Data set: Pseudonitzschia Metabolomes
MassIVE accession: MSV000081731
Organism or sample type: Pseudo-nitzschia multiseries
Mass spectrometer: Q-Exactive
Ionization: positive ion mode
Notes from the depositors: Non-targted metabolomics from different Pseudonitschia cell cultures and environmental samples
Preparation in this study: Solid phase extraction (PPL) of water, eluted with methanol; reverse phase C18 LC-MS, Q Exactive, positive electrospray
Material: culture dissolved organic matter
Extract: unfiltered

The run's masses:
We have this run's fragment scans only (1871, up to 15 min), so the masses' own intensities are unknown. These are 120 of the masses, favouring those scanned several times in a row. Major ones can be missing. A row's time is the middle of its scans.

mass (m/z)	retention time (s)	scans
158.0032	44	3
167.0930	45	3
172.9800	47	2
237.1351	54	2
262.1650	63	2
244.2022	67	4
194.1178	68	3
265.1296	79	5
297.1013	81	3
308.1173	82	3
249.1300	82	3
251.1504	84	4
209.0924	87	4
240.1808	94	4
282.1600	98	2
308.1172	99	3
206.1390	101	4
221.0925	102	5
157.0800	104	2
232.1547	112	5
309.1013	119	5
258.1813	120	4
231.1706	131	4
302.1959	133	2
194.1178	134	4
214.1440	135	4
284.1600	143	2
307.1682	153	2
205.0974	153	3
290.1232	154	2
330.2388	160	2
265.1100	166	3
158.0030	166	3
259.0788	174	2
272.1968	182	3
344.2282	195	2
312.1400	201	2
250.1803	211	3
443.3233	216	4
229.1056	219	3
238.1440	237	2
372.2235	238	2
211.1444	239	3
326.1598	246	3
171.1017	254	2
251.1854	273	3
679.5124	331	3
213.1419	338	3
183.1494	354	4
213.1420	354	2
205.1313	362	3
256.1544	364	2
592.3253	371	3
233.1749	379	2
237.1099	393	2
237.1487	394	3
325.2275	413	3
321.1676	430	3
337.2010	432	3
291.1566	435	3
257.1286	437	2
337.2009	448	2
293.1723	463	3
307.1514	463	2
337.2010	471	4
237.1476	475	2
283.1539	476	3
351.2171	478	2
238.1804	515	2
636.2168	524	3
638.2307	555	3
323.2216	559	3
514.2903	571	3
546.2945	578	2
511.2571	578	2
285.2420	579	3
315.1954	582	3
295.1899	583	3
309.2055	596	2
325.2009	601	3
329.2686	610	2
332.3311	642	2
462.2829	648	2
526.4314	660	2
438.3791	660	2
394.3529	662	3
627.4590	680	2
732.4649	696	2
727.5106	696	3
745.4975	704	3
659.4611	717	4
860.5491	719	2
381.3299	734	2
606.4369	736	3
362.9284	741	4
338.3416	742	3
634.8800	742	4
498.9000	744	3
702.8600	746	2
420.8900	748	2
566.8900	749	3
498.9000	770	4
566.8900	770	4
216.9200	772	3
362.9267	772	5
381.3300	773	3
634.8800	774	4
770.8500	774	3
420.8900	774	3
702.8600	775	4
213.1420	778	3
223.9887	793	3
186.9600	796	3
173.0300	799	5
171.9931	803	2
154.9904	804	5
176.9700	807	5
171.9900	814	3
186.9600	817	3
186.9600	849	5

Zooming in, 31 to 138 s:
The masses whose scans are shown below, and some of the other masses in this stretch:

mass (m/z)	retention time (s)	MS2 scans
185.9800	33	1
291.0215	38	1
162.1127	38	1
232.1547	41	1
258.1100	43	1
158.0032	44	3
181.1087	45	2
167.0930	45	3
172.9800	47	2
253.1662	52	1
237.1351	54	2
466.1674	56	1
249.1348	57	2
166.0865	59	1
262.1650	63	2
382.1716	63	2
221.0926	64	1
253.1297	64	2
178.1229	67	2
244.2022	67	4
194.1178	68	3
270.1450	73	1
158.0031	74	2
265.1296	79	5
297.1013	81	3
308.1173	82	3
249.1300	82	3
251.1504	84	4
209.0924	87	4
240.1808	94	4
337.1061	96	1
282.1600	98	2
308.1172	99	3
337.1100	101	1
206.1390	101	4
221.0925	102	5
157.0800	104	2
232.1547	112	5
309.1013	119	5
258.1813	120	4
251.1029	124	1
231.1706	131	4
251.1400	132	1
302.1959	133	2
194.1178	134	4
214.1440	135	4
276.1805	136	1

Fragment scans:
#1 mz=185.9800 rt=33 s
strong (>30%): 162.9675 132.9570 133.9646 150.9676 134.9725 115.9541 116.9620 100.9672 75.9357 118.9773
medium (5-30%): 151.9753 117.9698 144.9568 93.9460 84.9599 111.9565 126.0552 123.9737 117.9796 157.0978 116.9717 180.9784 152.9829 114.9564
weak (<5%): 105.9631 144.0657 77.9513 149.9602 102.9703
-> Likely inorganic or metal-containing ion. Confidence 0.80.

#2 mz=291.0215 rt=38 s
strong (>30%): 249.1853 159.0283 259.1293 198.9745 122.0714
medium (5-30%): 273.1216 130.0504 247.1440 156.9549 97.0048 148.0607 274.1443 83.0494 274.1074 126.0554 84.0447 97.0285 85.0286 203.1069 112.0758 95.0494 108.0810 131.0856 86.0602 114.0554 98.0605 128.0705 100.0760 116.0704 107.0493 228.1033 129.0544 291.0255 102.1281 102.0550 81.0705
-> Fragments with one fitting formula: 97.0285 C5H5O2+, 86.0602 C4H8NO+, 85.0286 C4H5O2+, 84.0447 C4H6NO+, 83.0494 C5H7O+, 81.0705 C6H9+. Formula: undetermined. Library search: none.

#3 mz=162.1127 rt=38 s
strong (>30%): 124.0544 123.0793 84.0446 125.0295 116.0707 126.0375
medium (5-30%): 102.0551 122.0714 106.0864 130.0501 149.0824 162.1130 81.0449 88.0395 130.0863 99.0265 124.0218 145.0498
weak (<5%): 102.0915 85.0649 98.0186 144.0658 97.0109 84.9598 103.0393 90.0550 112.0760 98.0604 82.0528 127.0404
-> Ion formula probably C7H16NO3+. Much of the strong signal is not assigned to this ion.

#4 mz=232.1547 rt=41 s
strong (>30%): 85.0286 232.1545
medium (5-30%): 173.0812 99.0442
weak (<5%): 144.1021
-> Composition C11H22NO4+; not identified further. Confidence 1.00.
Assigned peaks: 232.1545 C11H22NO4+ precursor | 173.0812 C8H13O4+ (C3H9N lost) | 99.0442 C5H7O2+ | 85.0286 C4H5O2+

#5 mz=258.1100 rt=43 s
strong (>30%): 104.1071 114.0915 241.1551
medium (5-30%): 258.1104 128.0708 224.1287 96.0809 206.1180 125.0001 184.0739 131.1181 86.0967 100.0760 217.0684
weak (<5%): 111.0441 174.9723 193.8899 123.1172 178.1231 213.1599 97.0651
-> Composition C8H21NO6P+; not identified further. Confidence 0.99.
Assigned peaks: 258.1104 C8H21NO6P+ precursor | 184.0739 C5H15NO4P+ (C3H6O2 lost) | 128.0708 C6H10NO2+ | 125.0001 C2H6O4P+ | 114.0915 C6H12NO+ | 104.1071 C5H14NO+ | 100.0760 C5H10NO+ | 96.0809 C6H10N+ | 86.0967 C5H12N+

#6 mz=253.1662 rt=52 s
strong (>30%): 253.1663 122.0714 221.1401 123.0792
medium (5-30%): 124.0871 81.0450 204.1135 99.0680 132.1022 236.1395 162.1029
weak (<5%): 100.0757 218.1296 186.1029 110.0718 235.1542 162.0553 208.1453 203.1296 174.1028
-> Composition C12H21N4O2+; not identified further. Confidence 0.99.
Assigned peaks: 253.1663 C12H21N4O2+ precursor | 236.1395 C12H18N3O2+ (NH3 lost) | 218.1296 C12H16N3O+ (H2O + NH3 lost) | 204.1135 C11H14N3O+ | 162.1029 C9H12N3+ (C3H9NO2 lost) | 132.1022 C6H14NO2+ | 124.0871 C6H10N3+ | 123.0792 C6H9N3+• | 122.0714 C6H8N3+ | 100.0757 C5H10NO+ | 81.0450 C4H5N2+

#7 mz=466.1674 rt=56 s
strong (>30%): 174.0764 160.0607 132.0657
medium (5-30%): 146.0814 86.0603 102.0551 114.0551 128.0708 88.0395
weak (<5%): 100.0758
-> Composition C17H28N3O12+; not identified further. Confidence 0.97. Likely class: Carboxylic acids and derivatives.
Assigned peaks: 174.0764 C7H12NO4+ | 160.0607 C6H10NO4+ | 146.0814 C6H12NO3+ | 132.0657 C5H10NO3+ | 128.0708 C6H10NO2+ | 114.0551 C5H8NO2+ | 102.0551 C4H8NO2+ | 88.0395 C3H6NO2+ | 86.0603 C4H8NO+

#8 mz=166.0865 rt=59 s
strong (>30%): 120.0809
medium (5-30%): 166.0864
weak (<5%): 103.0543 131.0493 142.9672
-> Composition C9H12NO2+; not identified further. Confidence 1.00. Likely class: Carboxylic acids and derivatives.
Assigned peaks: 166.0864 C9H12NO2+ precursor | 120.0809 C8H10N+ (CH2O2 lost) | 103.0543 C8H7+ (CH5NO2 lost)

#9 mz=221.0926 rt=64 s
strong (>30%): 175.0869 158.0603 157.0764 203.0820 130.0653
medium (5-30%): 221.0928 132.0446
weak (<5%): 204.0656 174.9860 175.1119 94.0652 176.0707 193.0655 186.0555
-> Composition C11H13N2O3+; not identified further. Possibly formed in the source. Confidence 1.00.
Assigned peaks: 221.0928 C11H13N2O3+ precursor | 204.0656 C11H10NO3+ (NH3 lost) | 203.0820 C11H11N2O2+ (H2O lost) | 175.0869 C10H11N2O+ (CH2O2 lost) | 158.0603 C10H8NO+ (CH5NO2 lost) | 157.0764 C10H9N2+ (CH2O2 + H2O lost) | 132.0446 C8H6NO+ (C3H7NO2 lost) | 130.0653 C9H8N+ (C2H5NO3 lost)

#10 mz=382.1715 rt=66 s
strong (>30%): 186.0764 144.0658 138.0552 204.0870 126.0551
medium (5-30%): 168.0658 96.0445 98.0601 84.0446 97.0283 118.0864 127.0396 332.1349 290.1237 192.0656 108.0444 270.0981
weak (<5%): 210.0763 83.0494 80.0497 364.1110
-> C15H28NO10+; most likely C15H27NO10 as [M+H]+. No structure assigned. Confidence 0.99.
Assigned peaks: 332.1349 C14H22NO8+ | 290.1237 C12H20NO7+ (C3H8O3 lost) | 270.0981 C12H16NO6+ | 210.0763 C10H12NO4+ | 204.0870 C8H14NO5+ | 192.0656 C10H10NO3+ | 186.0764 C8H12NO4+ | 168.0658 C8H10NO3+ | 144.0658 C6H10NO3+ | 138.0552 C7H8NO2+ | 127.0396 C6H7O3+ | 126.0551 C6H8NO2+ | 118.0864 C5H12NO2+ | 108.0444 C6H6NO+ | 98.0601 C5H8NO+ | 97.0283 C5H5O2+ | 96.0445 C5H6NO+ | 84.0446 C4H6NO+

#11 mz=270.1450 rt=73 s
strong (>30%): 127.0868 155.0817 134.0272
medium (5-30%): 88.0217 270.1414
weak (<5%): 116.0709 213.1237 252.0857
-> C12H20N3O4+; most likely C12H19N3O4 as [M+H]+. No structure assigned. Confidence 0.96.
Assigned peaks: 213.1237 C10H17N2O3+ (C2H3NO lost) | 155.0817 C7H11N2O2+ | 127.0868 C6H11N2O+ | 116.0709 C5H10NO2+
Possible structures for C12H19N3O4 [M+H]+ (probability): Gly-Pro-Pro, NCC(=O)N1CCCC1C(=O)N1CCCC1C(=O)O: 56% | other: 44%

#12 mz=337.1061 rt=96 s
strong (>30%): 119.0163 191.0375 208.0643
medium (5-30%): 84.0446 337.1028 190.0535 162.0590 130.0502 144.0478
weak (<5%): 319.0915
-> [M+H]+ of C12H20N2O7S: Glutamyl-S-(C4H7O2)-Cysteine, CC(CSCC(NC(=O)CCC(N)C(=O)O)C(=O)O)C(=O)O, or an isomer much like it. Confidence 0.91. Likely class: Carboxylic acids and derivatives.
Assigned peaks: 337.1028 C12H21N2O7S+ precursor | 208.0643 C7H14NO4S+ | 191.0375 C7H11O4S+ | 190.0535 C7H12NO3S+ | 162.0590 C6H12NO2S+ | 144.0478 C6H10NOS+ | 130.0502 C5H8NO3+ | 119.0163 C4H7O2S+ | 84.0446 C4H6NO+
Possible structures for C12H20N2O7S [M+H]+ (probability): Glutamyl-S-(C4H7O2)-Cysteine, CC(CSCC(NC(=O)CCC(N)C(=O)O)C(=O)O)C(=O)O: 29% | other: 71%

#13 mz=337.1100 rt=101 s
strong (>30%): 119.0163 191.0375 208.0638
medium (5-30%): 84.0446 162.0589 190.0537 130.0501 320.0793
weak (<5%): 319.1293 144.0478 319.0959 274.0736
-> Fragments with one fitting formula: 130.0501 C5H8NO3+, 84.0446 C4H6NO+. Formula: undetermined. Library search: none.

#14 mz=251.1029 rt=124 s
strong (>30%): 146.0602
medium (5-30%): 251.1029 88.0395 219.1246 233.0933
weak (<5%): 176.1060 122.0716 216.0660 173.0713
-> C12H15N2O4+; most likely C12H14N2O4 as [M+H]+. No structure assigned. Confidence 0.78.
Assigned peaks: 251.1029 C12H15N2O4+ precursor | 233.0933 C12H13N2O3+ (H2O lost) | 146.0602 C9H8NO+ | 88.0395 C3H6NO2+
Possible structures for C12H14N2O4 [M+H]+ (probability): COC(=O)C(N)CC1(O)C(=O)Nc2ccccc21 (in silico): 10% | other: 90%

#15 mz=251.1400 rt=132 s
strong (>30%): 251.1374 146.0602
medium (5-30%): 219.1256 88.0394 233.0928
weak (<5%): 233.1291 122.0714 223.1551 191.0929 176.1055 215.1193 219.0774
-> Tentative formulas, best first: C13H19N2O3+, score 0.66. If right, neutral C13H18N2O3, [M+H]+. Under C13H19N2O3+: assigned product ions: 233.1291 C13H17N2O2+, 146.0602 C9H8NO+, 88.0394 C3H6NO2+. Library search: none.

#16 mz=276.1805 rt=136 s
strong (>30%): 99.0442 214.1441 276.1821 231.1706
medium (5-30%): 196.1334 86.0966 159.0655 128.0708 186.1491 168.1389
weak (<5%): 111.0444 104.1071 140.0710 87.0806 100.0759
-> Ion formula probably C13H26NO5+. Confidence 0.60.
Assigned peaks: 276.1821 C13H26NO5+ precursor | 214.1441 C11H20NO3+ (C2H6O2 lost) | 196.1334 C11H18NO2+ | 186.1491 C10H20NO2+ (C3H6O3 lost) | 168.1389 C10H18NO+ | 159.0655 C7H11O4+ | 128.0708 C6H10NO2+ | 111.0444 C6H7O2+ | 104.1071 C5H14NO+ | 99.0442 C5H7O2+ | 86.0966 C5H12N+

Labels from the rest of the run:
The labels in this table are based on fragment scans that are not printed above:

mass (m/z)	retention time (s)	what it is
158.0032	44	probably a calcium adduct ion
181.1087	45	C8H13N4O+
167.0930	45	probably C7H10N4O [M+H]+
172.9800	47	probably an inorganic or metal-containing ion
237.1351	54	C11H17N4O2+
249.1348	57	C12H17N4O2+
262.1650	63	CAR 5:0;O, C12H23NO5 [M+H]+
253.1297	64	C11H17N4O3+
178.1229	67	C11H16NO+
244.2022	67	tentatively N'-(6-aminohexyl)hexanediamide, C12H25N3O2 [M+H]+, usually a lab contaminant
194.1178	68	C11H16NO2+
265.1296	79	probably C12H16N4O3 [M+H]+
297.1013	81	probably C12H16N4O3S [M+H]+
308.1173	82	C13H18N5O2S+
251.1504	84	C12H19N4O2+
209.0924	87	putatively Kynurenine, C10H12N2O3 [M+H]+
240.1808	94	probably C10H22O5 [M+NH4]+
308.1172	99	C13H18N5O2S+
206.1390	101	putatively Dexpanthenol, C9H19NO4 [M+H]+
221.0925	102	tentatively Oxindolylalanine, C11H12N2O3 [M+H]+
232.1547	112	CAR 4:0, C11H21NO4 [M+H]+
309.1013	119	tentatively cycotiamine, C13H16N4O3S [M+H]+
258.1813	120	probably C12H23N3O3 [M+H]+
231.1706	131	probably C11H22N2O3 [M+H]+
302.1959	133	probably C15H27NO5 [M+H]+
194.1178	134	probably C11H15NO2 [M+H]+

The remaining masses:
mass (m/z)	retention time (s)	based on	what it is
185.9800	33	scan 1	probably an inorganic or metal-containing ion
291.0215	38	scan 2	unknown
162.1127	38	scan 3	tentatively C7H16NO3+ (the spectrum may be mixed)
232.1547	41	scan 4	C11H22NO4+
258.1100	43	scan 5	C8H21NO6P+
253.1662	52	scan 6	C12H21N4O2+
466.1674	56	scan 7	C17H28N3O12+
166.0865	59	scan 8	C9H12NO2+
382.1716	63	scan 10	probably C15H27NO10 [M+H]+
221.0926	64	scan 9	C11H13N2O3+
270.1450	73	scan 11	probably C12H19N3O4 [M+H]+
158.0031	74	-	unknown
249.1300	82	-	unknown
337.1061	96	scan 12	Glutamyl-S-(C4H7O2)-Cysteine or an isomer, C12H20N2O7S [M+H]+
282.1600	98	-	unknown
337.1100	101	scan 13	unknown
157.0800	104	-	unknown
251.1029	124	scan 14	probably C12H14N2O4 [M+H]+
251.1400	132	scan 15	unknown
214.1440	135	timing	probably [M+H-NH3]+ of the molecule that gives 231.1706 (C11H22N2O3)
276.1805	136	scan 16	tentatively C13H26NO5+

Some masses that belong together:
- At 131 s, 2 masses probably come from one molecule, C11H22N2O3: 231.1706 [M+H]+ and 214.1440 [M+H-NH3]+.